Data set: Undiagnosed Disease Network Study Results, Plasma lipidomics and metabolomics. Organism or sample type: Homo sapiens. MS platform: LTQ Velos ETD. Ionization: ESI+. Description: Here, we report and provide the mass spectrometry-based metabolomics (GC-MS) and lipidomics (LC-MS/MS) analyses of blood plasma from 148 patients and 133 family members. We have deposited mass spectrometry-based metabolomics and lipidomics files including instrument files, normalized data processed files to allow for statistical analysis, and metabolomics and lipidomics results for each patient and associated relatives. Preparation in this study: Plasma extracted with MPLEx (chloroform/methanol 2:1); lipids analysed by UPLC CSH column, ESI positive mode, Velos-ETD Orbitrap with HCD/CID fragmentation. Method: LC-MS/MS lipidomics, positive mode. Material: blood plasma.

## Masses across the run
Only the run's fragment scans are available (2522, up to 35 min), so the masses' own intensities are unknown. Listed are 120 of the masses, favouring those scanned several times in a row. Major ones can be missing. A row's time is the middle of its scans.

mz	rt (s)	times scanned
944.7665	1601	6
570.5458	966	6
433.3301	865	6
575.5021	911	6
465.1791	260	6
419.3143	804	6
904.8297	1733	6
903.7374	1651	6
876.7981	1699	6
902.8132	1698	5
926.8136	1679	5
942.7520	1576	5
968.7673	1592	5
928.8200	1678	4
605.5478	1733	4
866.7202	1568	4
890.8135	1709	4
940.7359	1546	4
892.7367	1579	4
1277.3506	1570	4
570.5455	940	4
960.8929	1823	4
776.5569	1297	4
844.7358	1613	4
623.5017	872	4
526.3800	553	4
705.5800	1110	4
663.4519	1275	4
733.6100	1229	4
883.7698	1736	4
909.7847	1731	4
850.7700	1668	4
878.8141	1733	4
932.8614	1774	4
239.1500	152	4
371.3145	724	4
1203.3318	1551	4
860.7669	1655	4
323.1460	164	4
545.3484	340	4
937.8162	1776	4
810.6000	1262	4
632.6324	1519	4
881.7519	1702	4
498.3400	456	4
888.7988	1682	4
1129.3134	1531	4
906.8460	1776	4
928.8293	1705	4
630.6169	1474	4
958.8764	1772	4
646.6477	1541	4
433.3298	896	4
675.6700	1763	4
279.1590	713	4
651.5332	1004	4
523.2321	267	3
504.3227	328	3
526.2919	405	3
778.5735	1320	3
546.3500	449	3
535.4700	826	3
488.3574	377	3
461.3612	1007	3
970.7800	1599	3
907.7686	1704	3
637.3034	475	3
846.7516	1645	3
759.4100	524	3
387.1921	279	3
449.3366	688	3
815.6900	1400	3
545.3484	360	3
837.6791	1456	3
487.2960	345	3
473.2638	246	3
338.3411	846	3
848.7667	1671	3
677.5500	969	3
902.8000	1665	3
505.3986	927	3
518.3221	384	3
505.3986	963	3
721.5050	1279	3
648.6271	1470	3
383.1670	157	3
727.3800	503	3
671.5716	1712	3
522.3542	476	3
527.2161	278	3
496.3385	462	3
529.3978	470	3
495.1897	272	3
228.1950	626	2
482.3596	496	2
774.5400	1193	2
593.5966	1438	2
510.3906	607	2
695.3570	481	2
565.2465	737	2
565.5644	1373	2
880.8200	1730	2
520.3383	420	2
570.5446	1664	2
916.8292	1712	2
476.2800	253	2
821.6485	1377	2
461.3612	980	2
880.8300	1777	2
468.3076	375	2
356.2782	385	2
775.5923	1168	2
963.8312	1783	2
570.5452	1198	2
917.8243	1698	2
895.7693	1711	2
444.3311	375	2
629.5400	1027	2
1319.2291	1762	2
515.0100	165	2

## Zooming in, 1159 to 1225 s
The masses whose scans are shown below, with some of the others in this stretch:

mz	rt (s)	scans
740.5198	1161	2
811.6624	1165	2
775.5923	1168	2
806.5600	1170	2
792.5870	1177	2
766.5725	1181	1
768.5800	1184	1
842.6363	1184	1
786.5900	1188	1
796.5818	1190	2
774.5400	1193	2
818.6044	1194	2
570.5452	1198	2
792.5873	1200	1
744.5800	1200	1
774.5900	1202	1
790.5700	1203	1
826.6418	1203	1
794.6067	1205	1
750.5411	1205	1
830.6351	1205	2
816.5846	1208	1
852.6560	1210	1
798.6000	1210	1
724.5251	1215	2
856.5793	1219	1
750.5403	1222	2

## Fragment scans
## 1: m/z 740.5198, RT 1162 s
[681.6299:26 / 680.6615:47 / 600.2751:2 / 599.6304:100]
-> Tentative composition C41H75NO8P+. Some main peaks are unassigned, so the spectrum may be mixed.

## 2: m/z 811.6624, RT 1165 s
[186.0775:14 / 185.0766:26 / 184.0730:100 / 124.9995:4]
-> A weak lead: SM 42:3;O2, C47H91N2O6P, [M+H]+. (p = 0.58).
Peak assignments:
184.0730 = C5H15NO4P+

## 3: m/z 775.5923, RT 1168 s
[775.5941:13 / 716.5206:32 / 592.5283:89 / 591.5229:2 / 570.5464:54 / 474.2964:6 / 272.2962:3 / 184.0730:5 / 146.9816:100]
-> Tentative composition C42H84N2O8P+. A better scan would help confirm this. (p = 0.73).
Peak assignments:
184.0730 = C5H15NO4P+
474.2964 = C24H45NO6P+
570.5464 = C35H72NO4+
592.5283 = C37H70NO4+
716.5206 = C39H75NO8P+ (loss of C3H9N)
775.5941 = precursor

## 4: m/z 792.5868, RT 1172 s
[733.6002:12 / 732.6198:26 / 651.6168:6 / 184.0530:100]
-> Tentative composition C46H83NO7P+. A better scan would help confirm this.

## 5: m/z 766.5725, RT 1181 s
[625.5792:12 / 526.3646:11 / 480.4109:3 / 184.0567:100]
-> Tentative composition C44H81NO7P+. A better scan would help confirm this.

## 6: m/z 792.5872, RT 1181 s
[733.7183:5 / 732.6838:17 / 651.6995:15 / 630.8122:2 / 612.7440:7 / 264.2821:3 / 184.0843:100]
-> Tentative composition C46H83NO7P+.

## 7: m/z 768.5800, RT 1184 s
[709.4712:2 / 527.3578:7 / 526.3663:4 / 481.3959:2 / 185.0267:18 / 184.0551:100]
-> Tentative composition C44H81NO7P+. The selected precursor is its M+2 isotope peak.

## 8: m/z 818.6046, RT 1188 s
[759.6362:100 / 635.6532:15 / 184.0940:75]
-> Tentative composition C48H85NO7P+. A better scan would help confirm this.

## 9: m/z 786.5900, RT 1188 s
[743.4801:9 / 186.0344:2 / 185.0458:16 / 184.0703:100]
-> Tentative composition C44H83NO8P+. The selected precursor is its M+2 isotope peak.

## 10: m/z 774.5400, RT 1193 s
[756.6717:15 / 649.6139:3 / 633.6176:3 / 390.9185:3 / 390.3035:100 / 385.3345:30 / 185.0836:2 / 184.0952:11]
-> Tentative composition C45H77NO7P+. A better scan would help confirm this. (p = 0.83).
Peak assignments:
385.3345 = C26H43NO+•

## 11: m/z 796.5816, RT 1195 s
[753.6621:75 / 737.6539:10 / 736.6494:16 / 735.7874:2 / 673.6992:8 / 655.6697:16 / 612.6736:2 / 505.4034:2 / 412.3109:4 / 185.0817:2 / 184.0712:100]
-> Tentative composition C45H83NO8P+. Some main peaks are unassigned, so the spectrum may be mixed.

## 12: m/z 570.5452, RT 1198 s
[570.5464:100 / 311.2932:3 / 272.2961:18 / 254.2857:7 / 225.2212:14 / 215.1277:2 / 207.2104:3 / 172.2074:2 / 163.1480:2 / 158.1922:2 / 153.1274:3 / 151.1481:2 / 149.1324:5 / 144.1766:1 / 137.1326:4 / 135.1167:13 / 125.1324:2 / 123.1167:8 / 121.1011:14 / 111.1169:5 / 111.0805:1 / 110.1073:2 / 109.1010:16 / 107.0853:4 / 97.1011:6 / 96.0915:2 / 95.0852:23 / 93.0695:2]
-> Tentative composition C35H72NO4+. A better scan would help confirm this. (p = 0.65).
Peak assignments:
93.0695 = C7H9+
95.0852 = C7H11+
97.1011 = C7H13+
107.0853 = C8H11+
109.1010 = C8H13+
111.0805 = C7H11O+
111.1169 = C8H15+
121.1011 = C9H13+
123.1167 = C9H15+
125.1324 = C9H17+
135.1167 = C10H15+
137.1326 = C10H17+
149.1324 = C11H17+
151.1481 = C11H19+
153.1274 = C10H17O+
163.1480 = C12H19+
207.2104 = C15H27+
215.1277 = C11H19O4+
225.2212 = C15H29O+
311.2932 = C20H39O2+
570.5464 = precursor

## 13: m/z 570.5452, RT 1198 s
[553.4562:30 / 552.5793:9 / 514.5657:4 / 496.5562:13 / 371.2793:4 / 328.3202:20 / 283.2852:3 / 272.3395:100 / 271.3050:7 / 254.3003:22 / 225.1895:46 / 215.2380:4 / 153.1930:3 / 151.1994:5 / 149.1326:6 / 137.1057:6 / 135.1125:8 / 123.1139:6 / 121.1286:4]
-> Tentative composition C35H72NO4+. A better scan would help confirm this.

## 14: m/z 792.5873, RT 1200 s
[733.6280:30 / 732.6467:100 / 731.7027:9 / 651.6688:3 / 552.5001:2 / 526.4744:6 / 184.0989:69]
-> Tentative composition C46H83NO7P+. A better scan would help confirm this. Some main peaks are unassigned, so the spectrum may be mixed.

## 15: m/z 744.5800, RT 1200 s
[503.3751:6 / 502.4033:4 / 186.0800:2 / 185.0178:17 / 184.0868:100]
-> Tentative composition C42H81NO7P+. The selected precursor is its M+2 isotope peak.

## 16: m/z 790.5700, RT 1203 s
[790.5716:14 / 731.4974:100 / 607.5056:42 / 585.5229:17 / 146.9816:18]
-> Likely formula C44H82NO7P ([M+Na]+, ion C44H82NNaO7P+). (p = 0.77). Class: Glycerophospholipids.
Peak assignments:
146.9816 = C2H5NaO4P+
731.4974 = C41H73NaO7P+ (loss of C3H9N)
790.5716 = precursor

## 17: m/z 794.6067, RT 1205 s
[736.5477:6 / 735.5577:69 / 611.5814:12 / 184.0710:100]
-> Tentative composition C46H85NO7P+. A better scan would help confirm this.

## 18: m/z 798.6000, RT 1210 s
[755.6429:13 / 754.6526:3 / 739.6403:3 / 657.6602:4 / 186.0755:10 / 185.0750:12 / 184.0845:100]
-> Tentative composition C45H85NO8P+. A better scan would help confirm this.

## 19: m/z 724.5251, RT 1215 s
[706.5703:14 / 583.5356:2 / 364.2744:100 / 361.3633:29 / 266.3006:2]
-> Tentative composition C41H75NO7P+. A better scan would help confirm this. (p = 0.82)

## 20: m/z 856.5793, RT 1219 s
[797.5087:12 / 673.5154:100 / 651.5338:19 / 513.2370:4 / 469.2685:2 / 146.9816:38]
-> A weak lead: PC 40:6, C48H84NO8P, [M+Na]+. (p = 0.61).
Peak assignments:
146.9816 = C2H5NaO4P+
513.2370 = C27H39NaO6P+
797.5087 = C45H75NaO8P+ (loss of C3H9N)

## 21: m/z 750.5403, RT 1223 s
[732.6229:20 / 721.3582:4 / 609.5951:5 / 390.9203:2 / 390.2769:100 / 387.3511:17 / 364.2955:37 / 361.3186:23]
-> Tentative composition C43H77NO7P+. (p = 0.82). Class: Glycerophospholipids.
Peak assignments:
364.2955 = C19H43NO3P+

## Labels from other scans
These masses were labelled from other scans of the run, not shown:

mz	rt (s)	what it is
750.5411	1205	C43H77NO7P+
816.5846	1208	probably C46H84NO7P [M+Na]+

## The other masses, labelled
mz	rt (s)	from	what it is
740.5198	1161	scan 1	tentatively C41H75NO8P+ (the spectrum may be mixed)
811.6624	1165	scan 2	tentatively SM 42:3;O2, C47H91N2O6P [M+H]+
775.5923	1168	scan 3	tentatively C42H84N2O8P+
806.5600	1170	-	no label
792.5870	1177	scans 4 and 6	tentatively C46H83NO7P+
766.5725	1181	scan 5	tentatively C44H81NO7P+
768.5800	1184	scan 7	perhaps an isotope peak of C44H81NO7P+
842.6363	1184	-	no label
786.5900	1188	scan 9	perhaps an isotope peak of C44H83NO8P+
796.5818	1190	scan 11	tentatively C45H83NO8P+ (the spectrum may be mixed)
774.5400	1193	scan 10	tentatively C45H77NO7P+
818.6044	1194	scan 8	tentatively C48H85NO7P+
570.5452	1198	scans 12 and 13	tentatively C35H72NO4+
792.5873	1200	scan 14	tentatively C46H83NO7P+ (the spectrum may be mixed)
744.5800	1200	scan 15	perhaps an isotope peak of C42H81NO7P+
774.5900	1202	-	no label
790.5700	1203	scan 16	probably C44H82NO7P [M+Na]+
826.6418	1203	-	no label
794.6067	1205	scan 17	tentatively C46H85NO7P+
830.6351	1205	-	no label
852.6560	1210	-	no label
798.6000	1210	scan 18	tentatively C45H85NO8P+
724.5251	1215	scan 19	tentatively C41H75NO7P+
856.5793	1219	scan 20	tentatively PC 40:6, C48H84NO8P [M+Na]+
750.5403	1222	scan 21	tentatively C43H77NO7P+